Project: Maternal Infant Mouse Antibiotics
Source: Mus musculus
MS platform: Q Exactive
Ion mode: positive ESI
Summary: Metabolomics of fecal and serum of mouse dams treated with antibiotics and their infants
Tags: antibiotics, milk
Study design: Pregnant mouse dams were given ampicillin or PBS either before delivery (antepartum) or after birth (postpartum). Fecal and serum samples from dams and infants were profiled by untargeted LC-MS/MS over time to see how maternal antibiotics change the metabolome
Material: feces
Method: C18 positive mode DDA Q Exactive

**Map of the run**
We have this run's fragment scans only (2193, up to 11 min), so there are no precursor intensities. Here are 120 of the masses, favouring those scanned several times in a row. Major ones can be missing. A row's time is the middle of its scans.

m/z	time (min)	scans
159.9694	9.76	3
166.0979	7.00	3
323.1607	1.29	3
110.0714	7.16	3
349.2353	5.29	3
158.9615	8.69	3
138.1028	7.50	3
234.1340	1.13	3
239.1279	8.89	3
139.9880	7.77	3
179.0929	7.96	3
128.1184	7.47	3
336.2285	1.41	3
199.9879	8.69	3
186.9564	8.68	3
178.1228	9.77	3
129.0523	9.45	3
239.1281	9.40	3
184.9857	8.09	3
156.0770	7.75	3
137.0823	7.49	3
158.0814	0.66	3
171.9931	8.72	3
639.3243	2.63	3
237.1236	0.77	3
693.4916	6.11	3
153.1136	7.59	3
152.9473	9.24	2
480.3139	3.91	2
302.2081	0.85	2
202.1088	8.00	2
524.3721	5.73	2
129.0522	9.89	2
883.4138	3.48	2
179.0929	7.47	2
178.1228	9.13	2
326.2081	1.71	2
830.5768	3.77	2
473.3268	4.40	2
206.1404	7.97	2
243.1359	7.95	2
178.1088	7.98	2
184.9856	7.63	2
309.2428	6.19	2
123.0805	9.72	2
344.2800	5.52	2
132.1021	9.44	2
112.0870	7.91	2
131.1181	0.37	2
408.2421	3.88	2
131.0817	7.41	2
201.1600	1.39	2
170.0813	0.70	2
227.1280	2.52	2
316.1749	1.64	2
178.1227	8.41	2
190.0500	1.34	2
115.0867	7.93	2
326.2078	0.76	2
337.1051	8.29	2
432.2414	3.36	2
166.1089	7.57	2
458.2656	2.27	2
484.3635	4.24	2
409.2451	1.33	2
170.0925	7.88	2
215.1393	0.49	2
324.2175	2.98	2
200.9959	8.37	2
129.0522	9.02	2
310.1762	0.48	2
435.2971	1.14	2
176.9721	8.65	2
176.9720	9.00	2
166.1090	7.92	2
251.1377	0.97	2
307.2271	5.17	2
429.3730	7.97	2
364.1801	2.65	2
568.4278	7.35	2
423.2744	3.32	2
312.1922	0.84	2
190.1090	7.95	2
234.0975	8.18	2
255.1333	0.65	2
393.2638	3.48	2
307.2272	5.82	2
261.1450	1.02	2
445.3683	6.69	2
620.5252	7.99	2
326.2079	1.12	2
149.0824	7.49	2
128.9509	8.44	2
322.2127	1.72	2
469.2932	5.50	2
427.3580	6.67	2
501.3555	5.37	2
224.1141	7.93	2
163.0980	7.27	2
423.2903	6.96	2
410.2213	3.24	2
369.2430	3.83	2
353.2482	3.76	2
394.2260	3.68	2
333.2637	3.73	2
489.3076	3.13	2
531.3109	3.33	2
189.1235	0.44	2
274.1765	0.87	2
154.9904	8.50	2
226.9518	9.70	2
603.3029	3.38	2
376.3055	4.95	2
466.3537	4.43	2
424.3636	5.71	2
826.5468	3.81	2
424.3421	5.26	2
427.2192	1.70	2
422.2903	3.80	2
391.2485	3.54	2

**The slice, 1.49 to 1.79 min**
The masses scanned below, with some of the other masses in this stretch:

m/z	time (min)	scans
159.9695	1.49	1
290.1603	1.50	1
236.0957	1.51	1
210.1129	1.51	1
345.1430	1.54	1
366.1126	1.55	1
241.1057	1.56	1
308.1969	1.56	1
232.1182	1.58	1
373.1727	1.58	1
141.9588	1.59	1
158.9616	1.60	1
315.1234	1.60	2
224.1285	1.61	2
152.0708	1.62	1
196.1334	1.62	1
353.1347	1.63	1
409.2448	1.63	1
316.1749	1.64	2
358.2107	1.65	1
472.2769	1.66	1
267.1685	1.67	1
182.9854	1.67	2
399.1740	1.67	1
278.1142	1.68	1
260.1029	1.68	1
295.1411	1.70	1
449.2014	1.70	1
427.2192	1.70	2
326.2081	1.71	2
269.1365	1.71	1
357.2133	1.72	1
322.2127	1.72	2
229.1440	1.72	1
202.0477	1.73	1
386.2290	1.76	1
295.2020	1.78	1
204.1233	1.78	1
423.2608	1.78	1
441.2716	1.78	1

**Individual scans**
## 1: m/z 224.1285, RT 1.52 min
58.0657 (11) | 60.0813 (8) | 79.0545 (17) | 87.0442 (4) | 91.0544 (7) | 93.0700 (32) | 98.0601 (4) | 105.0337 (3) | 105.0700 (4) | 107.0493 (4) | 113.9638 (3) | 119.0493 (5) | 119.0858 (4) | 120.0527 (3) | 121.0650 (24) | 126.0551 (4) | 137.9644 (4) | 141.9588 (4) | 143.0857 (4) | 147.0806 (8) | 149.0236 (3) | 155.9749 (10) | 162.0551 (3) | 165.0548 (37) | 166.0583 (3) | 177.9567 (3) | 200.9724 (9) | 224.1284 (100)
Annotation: Composition C12H18NO3+; not identified further. Confidence 1.00.
Peaks: m/z 58.0657 C3H8N+; m/z 60.0813 C3H10N+; m/z 79.0545 C6H7+; m/z 87.0442 C4H7O2+; m/z 91.0544 C7H7+; m/z 93.0700 C7H9+; m/z 98.0601 C5H8NO+; m/z 105.0337 C7H5O+; m/z 105.0700 C8H9+; m/z 107.0493 C7H7O+; m/z 119.0493 C8H7O+; m/z 119.0858 C9H11+; m/z 121.0650 C8H9O+; m/z 126.0551 C6H8NO2+; m/z 143.0857 C11H11+; m/z 147.0806 C10H11O+; m/z 162.0551 C9H8NO2+; m/z 165.0548 C9H9O3+; m/z 224.1284 C12H18NO3+ (precursor)

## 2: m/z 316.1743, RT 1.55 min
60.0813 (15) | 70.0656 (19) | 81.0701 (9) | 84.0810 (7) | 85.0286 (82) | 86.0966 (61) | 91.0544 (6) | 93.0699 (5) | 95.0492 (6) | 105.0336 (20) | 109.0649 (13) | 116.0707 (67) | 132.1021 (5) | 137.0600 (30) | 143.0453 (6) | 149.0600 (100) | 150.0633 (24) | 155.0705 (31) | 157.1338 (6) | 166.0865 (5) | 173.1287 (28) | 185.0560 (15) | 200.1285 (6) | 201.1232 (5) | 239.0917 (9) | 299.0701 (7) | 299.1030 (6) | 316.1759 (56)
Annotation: Tentatively the lipid CAR 8:2;O2 (C15H25NO6, [M+H]+). Confidence 0.65.
Peaks: m/z 60.0813 C3H10N+; m/z 70.0656 C4H8N+; m/z 81.0701 C6H9+; m/z 84.0810 C5H10N+; m/z 85.0286 C4H5O2+; m/z 86.0966 C5H12N+; m/z 91.0544 C7H7+; m/z 93.0699 C7H9+; m/z 95.0492 C6H7O+; m/z 105.0336 C7H5O+; m/z 109.0649 C7H9O+; m/z 116.0707 C5H10NO2+; m/z 132.1021 C6H14NO2+; m/z 137.0600 C8H9O2+; m/z 149.0600 C9H9O2+; m/z 155.0705 C8H11O3+; m/z 166.0865 C9H12NO2+; m/z 200.1285 C10H18NO3+; m/z 239.0917 C12H15O5+; m/z 316.1759 C15H26NO6+ (precursor)

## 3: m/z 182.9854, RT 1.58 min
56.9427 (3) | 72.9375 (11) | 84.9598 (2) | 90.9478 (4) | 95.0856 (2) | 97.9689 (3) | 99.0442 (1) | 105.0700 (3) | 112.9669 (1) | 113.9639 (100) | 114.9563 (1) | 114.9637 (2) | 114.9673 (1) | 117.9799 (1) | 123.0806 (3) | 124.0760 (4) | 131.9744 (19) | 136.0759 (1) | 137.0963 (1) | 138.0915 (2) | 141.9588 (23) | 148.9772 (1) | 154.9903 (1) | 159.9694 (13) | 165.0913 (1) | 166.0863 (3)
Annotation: Likely inorganic or metal-containing ion. Confidence 0.80.

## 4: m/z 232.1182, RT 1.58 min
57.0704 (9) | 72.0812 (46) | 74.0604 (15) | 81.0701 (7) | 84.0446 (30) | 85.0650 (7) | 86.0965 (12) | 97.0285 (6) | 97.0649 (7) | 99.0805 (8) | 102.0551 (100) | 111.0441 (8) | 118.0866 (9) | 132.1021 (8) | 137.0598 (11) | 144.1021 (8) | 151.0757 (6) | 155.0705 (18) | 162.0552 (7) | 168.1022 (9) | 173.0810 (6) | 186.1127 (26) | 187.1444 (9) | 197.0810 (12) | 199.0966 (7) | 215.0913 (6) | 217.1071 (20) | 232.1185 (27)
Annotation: Composition C10H18NO5+; not identified further. Confidence 0.93. Class: Carboxylic acids and derivatives.
Peaks: m/z 57.0704 C4H9+; m/z 72.0812 C4H10N+; m/z 74.0604 C3H8NO+; m/z 81.0701 C6H9+; m/z 84.0446 C4H6NO+; m/z 85.0650 C5H9O+; m/z 86.0965 C5H12N+; m/z 97.0285 C5H5O2+; m/z 97.0649 C6H9O+; m/z 99.0805 C6H11O+; m/z 102.0551 C4H8NO2+; m/z 111.0441 C6H7O2+; m/z 118.0866 C5H12NO2+; m/z 132.1021 C6H14NO2+; m/z 137.0598 C8H9O2+; m/z 144.1021 C7H14NO2+; m/z 151.0757 C9H11O2+; m/z 155.0705 C8H11O3+; m/z 162.0552 C9H8NO2+; m/z 168.1022 C9H14NO2+; m/z 173.0810 C8H13O4+; m/z 186.1127 C9H16NO3+; m/z 197.0810 C10H13O4+; m/z 215.0913 C10H15O5+; m/z 232.1185 C10H18NO5+ (precursor)

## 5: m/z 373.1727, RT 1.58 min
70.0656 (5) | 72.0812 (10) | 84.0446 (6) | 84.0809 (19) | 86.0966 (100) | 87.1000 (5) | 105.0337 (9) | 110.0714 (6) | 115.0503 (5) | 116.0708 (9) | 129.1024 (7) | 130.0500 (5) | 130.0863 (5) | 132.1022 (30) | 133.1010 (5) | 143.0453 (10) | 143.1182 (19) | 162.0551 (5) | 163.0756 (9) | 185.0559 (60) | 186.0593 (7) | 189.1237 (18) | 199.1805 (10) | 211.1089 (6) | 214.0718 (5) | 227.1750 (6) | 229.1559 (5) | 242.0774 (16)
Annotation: Tentative composition C15H25N4O7+. The call may need more than this one scan. Confidence 0.63.
Peaks: m/z 70.0656 C4H8N+; m/z 72.0812 C4H10N+; m/z 84.0446 C4H6NO+; m/z 84.0809 C5H10N+; m/z 86.0966 C5H12N+; m/z 105.0337 C7H5O+; m/z 110.0714 C5H8N3+; m/z 115.0503 C4H7N2O2+; m/z 116.0708 C5H10NO2+; m/z 129.1024 C6H13N2O+; m/z 130.0500 C5H8NO3+; m/z 130.0863 C6H12NO2+; m/z 132.1022 C6H14NO2+; m/z 133.1010 C10H13+; m/z 143.0453 C5H7N2O3+; m/z 143.1182 C7H15N2O+; m/z 162.0551 C9H8NO2+; m/z 163.0756 C10H11O2+; m/z 185.0559 C7H9N2O4+; m/z 189.1237 C8H17N2O3+; m/z 199.1805 C11H23N2O+; m/z 211.1089 C10H15N2O3+; m/z 214.0718 C9H12NO5+; m/z 227.1750 C12H23N2O2+; m/z 229.1559 C11H21N2O3+; m/z 242.0774 C9H12N3O5+

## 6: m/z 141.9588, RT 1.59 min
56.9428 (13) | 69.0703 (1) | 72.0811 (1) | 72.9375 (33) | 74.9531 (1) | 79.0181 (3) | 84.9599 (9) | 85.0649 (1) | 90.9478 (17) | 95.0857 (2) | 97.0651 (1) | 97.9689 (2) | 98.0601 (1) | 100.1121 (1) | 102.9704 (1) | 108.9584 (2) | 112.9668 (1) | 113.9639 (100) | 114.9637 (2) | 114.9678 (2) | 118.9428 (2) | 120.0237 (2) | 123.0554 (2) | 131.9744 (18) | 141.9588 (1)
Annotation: Likely inorganic or metal-containing ion. Confidence 0.80.

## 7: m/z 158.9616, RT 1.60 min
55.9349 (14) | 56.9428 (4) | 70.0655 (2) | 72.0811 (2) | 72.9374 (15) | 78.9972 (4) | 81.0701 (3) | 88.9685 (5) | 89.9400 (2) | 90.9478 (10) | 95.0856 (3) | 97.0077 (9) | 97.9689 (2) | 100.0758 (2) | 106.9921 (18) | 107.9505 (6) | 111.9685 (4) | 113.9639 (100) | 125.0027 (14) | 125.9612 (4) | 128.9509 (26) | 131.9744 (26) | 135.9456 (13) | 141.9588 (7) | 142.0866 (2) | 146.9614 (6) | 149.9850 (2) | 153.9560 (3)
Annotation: Likely salt cluster ion. Confidence 0.80.

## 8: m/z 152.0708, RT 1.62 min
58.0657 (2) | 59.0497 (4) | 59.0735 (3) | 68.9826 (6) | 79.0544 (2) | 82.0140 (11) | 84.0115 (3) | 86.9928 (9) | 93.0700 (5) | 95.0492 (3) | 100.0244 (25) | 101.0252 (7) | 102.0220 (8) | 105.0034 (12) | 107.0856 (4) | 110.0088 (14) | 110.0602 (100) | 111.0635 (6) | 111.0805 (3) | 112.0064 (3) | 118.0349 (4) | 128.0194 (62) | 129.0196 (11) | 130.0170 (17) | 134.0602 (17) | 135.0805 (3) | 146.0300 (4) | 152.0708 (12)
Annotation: Likely Acetaminophen, CC(=O)Nc1ccc(O)cc1 (C8H9NO2, [M+H]+). Some main peaks are unassigned, so the spectrum may be mixed.

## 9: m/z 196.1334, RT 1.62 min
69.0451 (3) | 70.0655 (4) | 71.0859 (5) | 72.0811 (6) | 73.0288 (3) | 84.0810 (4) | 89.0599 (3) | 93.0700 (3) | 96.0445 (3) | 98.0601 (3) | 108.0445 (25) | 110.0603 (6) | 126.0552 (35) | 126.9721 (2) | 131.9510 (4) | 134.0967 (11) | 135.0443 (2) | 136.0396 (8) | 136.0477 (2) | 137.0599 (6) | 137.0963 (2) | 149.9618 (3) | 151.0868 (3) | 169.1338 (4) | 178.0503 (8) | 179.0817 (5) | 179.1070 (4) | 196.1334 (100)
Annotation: Composition C11H18NO2+; not identified further. Confidence 0.98.
Peaks: m/z 70.0655 C4H8N+; m/z 71.0859 C5H11+; m/z 72.0811 C4H10N+; m/z 73.0288 C3H5O2+; m/z 84.0810 C5H10N+; m/z 93.0700 C7H9+; m/z 96.0445 C5H6NO+; m/z 98.0601 C5H8NO+; m/z 108.0445 C6H6NO+; m/z 110.0603 C6H8NO+; m/z 126.0552 C6H8NO2+; m/z 134.0967 C9H12N+; m/z 137.0599 C8H9O2+; m/z 137.0963 C9H13O+; m/z 179.1070 C11H15O2+; m/z 196.1334 C11H18NO2+ (precursor)

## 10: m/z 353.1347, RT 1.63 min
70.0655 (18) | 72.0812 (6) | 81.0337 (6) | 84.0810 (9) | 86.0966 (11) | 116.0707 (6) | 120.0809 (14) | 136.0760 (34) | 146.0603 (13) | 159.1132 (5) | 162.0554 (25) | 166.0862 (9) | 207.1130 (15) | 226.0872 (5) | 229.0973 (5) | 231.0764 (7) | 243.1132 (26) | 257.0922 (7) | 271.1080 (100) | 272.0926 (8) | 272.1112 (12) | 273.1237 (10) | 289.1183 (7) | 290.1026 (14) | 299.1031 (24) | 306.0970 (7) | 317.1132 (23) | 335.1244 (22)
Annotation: C16H21N2O7+ fits the precursor's mass; [M+H]+ of C16H20N2O7. Structure not assigned.
Peaks: m/z 70.0655 C4H8N+; m/z 72.0812 C4H10N+; m/z 81.0337 C5H5O+; m/z 84.0810 C5H10N+; m/z 86.0966 C5H12N+; m/z 116.0707 C5H10NO2+; m/z 120.0809 C8H10N+; m/z 136.0760 C8H10NO+; m/z 146.0603 C9H8NO+; m/z 159.1132 C7H15N2O2+; m/z 162.0554 C9H8NO2+; m/z 166.0862 C9H12NO2+; m/z 207.1130 C11H15N2O2+; m/z 226.0872 C14H12NO2+; m/z 229.0973 C13H13N2O2+; m/z 231.0764 C12H11N2O3+; m/z 243.1132 C14H15N2O2+; m/z 257.0922 C14H13N2O3+; m/z 271.1080 C15H15N2O3+; m/z 272.0926 C15H14NO4+; m/z 273.1237 C15H17N2O3+; m/z 289.1183 C15H17N2O4+; m/z 290.1026 C15H16NO5+; m/z 299.1031 C16H15N2O4+; m/z 306.0970 C15H16NO6+; m/z 317.1132 C16H17N2O5+; m/z 335.1244 C16H19N2O6+

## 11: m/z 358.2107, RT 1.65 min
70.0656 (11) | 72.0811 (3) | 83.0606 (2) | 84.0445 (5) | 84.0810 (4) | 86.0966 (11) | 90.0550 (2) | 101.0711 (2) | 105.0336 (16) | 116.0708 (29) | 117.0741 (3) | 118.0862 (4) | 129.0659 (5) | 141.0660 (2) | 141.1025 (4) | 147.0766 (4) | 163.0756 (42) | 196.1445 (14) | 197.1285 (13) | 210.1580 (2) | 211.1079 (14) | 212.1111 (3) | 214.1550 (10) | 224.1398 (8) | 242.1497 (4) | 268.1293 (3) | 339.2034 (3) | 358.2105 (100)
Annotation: Tentative composition C18H29N3NaO3+. Another ion of the same compound would help confirm this. Confidence 0.77.
Peaks: m/z 70.0656 C4H8N+; m/z 72.0811 C4H10N+; m/z 83.0606 C4H7N2+; m/z 84.0445 C4H6NO+; m/z 84.0810 C5H10N+; m/z 86.0966 C5H12N+; m/z 90.0550 C3H8NO2+; m/z 101.0711 C4H9N2O+; m/z 105.0336 C7H5O+; m/z 116.0708 C5H10NO2+; m/z 118.0862 C5H12NO2+; m/z 129.0659 C5H9N2O2+; m/z 141.0660 C6H9N2O2+; m/z 141.1025 C7H13N2O+; m/z 147.0766 C5H11N2O3+; m/z 163.0756 C10H11O2+; m/z 196.1445 C10H18N3O+; m/z 197.1285 C10H17N2O2+; m/z 210.1580 C9H21N3NaO+; m/z 211.1079 C10H15N2O3+; m/z 214.1550 C10H20N3O2+; m/z 224.1398 C11H18N3O2+; m/z 242.1497 C11H20N3O3+; m/z 358.2105 C18H29N3NaO3+ (precursor)

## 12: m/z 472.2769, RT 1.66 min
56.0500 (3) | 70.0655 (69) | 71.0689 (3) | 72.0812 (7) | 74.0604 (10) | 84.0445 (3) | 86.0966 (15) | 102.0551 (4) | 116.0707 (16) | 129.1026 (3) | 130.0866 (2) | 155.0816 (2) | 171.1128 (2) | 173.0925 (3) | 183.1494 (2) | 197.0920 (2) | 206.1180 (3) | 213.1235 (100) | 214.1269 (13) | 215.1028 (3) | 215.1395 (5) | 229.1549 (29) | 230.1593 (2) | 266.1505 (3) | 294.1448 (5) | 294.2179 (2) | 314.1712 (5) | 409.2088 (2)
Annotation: C21H38N5O7+; most likely C21H34N4O7 as [M+NH4]+. No structure assigned. Confidence 0.76.
Peaks: m/z 70.0655 C4H8N+; m/z 72.0812 C4H10N+; m/z 74.0604 C3H8NO+; m/z 86.0966 C5H12N+; m/z 116.0707 C5H10NO2+; m/z 213.1235 C10H17N2O3+; m/z 215.1395 C10H19N2O3+; m/z 229.1549 C11H21N2O3+; m/z 294.1448 C14H20N3O4+; m/z 314.1712 C14H24N3O5+

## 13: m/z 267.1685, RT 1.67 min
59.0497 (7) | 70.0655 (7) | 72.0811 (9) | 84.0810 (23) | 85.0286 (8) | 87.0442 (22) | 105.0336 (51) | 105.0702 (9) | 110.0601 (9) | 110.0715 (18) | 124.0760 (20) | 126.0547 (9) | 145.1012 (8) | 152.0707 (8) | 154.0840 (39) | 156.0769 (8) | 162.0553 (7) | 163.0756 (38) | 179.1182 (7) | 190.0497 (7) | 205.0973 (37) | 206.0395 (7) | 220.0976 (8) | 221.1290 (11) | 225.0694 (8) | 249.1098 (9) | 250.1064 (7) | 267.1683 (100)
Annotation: [M+Na]+ of C12H24N2O3; a weak lead is Leucylleucine, CC(C)CC(N)C(=O)NC(CC(C)C)C(=O)O or something close to it. Confidence 0.51. Class: Carboxylic acids and derivatives. Another ion of the same compound would help confirm this.
Peaks: m/z 59.0497 C3H7O+; m/z 70.0655 C4H8N+; m/z 72.0811 C4H10N+; m/z 84.0810 C5H10N+; m/z 85.0286 C4H5O2+; m/z 87.0442 C4H7O2+; m/z 105.0336 C7H5O+; m/z 105.0702 C8H9+; m/z 110.0601 C6H8NO+; m/z 124.0760 C7H10NO+; m/z 126.0547 C6H8NO2+; m/z 145.1012 C11H13+; m/z 154.0840 C6H13NNaO2+; m/z 179.1182 C10H15N2O+; m/z 267.1683 C12H24N2NaO3+ (precursor)

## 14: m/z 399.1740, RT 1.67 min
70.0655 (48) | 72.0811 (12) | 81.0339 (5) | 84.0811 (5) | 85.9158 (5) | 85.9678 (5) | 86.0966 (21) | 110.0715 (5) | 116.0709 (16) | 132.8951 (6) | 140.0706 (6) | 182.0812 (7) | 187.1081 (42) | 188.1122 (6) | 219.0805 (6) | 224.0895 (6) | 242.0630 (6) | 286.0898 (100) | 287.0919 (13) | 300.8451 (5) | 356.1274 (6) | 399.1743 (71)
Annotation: C16H28N2NaO8+; most likely C16H28N2O8 as [M+Na]+. No structure assigned. Another ion of the same compound would help confirm this. Confidence 0.75.
Peaks: m/z 70.0655 C4H8N+; m/z 72.0811 C4H10N+; m/z 81.0339 C5H5O+; m/z 84.0811 C5H10N+; m/z 86.0966 C5H12N+; m/z 116.0709 C5H10NO2+; m/z 140.0706 C7H10NO2+; m/z 182.0812 C9H12NO3+; m/z 187.1081 C8H15N2O3+; m/z 219.0805 C16H11O+; m/z 224.0895 C9H15NNaO4+; m/z 242.0630 C8H13NNaO6+; m/z 286.0898 C10H17NNaO7+; m/z 399.1743 C16H28N2NaO8+ (precursor)

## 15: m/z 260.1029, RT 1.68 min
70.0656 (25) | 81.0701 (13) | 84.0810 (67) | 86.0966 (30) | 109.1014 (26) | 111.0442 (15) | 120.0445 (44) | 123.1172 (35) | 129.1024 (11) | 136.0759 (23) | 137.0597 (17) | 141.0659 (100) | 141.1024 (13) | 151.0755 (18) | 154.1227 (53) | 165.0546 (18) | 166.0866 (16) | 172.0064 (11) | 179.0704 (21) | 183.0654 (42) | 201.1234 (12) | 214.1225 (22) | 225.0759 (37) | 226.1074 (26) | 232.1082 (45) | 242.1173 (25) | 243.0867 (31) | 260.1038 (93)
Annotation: Composition C13H14N3O3+; not identified further. A better scan would help confirm this. Confidence 0.91.
Peaks: m/z 70.0656 C4H8N+; m/z 81.0701 C6H9+; m/z 84.0810 C5H10N+; m/z 111.0442 C6H7O2+; m/z 120.0445 C7H6NO+; m/z 136.0759 C8H10NO+; m/z 137.0597 C8H9O2+; m/z 141.0659 C6H9N2O2+; m/z 151.0755 C9H11O2+; m/z 165.0546 C9H9O3+; m/z 166.0866 C9H12NO2+; m/z 179.0704 C10H11O3+; m/z 232.1082 C12H14N3O2+; m/z 260.1038 C13H14N3O3+ (precursor)

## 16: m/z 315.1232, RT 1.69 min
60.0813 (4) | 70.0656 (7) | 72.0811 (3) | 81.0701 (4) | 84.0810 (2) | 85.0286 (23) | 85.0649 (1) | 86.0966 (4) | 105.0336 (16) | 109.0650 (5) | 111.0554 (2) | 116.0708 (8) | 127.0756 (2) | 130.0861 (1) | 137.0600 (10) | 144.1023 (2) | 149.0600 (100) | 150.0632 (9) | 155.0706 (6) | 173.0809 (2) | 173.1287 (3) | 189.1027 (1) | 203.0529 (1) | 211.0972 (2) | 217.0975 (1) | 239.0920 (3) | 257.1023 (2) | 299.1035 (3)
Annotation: Tentatively Diethylene glycol dibenzoate, O=C(OCCOCCOC(=O)c1ccccc1)c1ccccc1 (C18H18O5, [M+H]+). Confidence 0.51.
Candidates for C18H18O5 [M+H]+, with the chance of each: Diethylene glycol dibenzoate, O=C(OCCOCCOC(=O)c1ccccc1)c1ccccc1, p=0.51; none of these, p=0.49
Peaks: m/z 85.0286 C4H5O2+; m/z 105.0336 C7H5O+; m/z 109.0650 C7H9O+; m/z 137.0600 C8H9O2+; m/z 149.0600 C9H9O2+; m/z 155.0706 C8H11O3+

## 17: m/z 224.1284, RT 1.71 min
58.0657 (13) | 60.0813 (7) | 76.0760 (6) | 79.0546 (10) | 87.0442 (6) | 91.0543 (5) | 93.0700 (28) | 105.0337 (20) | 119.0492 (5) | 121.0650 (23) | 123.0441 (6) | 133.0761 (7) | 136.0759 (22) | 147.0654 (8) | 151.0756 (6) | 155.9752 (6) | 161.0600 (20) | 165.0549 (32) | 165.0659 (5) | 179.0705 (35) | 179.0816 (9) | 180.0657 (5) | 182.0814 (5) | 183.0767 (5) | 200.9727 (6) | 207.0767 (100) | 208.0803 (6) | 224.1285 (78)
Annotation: Composition C12H18NO3+; not identified further. A better scan would help confirm this. Confidence 0.91.
Peaks: m/z 58.0657 C3H8N+; m/z 60.0813 C3H10N+; m/z 76.0760 C3H10NO+; m/z 79.0546 C6H7+; m/z 87.0442 C4H7O2+; m/z 91.0543 C7H7+; m/z 93.0700 C7H9+; m/z 105.0337 C7H5O+; m/z 119.0492 C8H7O+; m/z 121.0650 C8H9O+; m/z 123.0441 C7H7O2+; m/z 136.0759 C8H10NO+; m/z 151.0756 C9H11O2+; m/z 161.0600 C10H9O2+; m/z 165.0549 C9H9O3+; m/z 179.0705 C10H11O3+; m/z 180.0657 C9H10NO3+; m/z 182.0814 C9H12NO3+; m/z 224.1285 C12H18NO3+ (precursor)

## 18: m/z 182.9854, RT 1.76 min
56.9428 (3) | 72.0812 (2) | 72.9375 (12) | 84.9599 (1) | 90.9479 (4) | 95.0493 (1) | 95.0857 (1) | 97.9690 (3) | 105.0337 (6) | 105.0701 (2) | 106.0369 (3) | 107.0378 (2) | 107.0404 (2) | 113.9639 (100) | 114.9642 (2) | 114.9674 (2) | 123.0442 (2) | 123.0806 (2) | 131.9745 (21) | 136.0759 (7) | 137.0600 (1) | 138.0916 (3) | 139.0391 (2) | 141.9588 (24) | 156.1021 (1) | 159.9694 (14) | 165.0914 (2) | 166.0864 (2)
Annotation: Likely inorganic or metal-containing ion. Confidence 0.80.

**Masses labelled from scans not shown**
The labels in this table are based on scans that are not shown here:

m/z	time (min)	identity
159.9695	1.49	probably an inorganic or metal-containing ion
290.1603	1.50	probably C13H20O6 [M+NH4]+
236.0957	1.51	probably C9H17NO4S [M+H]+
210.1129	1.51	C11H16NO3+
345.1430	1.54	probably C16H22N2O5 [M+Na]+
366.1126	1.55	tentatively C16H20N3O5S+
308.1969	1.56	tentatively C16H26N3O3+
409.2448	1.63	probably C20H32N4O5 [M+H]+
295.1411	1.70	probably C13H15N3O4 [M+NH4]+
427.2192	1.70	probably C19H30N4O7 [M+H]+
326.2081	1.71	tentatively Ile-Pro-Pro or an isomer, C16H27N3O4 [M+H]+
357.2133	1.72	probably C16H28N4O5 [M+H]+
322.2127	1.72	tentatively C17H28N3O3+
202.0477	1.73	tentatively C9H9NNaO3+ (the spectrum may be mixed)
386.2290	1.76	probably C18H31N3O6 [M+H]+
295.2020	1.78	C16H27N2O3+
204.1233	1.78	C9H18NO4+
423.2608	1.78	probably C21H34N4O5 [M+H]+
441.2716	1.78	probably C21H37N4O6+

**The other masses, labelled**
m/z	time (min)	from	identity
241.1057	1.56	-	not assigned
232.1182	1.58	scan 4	C10H18NO5+
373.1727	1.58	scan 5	tentatively C15H25N4O7+
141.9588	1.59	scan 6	probably an inorganic or metal-containing ion
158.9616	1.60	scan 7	probably a salt cluster ion
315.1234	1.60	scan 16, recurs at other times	tentatively Diethylene glycol dibenzoate, C18H18O5 [M+H]+, usually a lab contaminant (perhaps background, or a peak's tail)
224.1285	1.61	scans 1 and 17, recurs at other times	C12H18NO3+ (perhaps background, or a peak's tail)
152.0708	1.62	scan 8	likely Acetaminophen, C8H9NO2 [M+H]+ (the spectrum may be mixed)
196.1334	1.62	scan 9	C11H18NO2+
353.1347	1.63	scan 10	probably C16H20N2O7 [M+H]+
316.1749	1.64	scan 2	tentatively CAR 8:2;O2, C15H25NO6 [M+H]+
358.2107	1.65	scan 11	tentatively C18H29N3NaO3+
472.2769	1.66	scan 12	probably C21H34N4O7 [M+NH4]+
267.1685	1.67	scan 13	tentatively Leucylleucine or an isomer, C12H24N2O3 [M+Na]+
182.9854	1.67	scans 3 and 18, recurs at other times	probably an inorganic or metal-containing ion (perhaps background, or a peak's tail)
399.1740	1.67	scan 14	probably C16H28N2O8 [M+Na]+
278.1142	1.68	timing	probably [M+H]+ of the molecule that gives 295.1411 (C13H15N3O4)
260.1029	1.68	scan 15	probably C13H14N3O3+
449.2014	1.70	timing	probably [M+Na]+ of the molecule that gives 427.2192 (C19H30N4O7)
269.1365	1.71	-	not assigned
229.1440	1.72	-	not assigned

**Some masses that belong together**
- At 1.70 min, 2 masses probably come from one molecule, C13H15N3O4: 295.1411 [M+NH4]+ and 278.1142 [M+H]+.
- At 1.70 min, 2 masses probably come from one molecule, C19H30N4O7: 427.2192 [M+H]+ and 449.2014 [M+Na]+.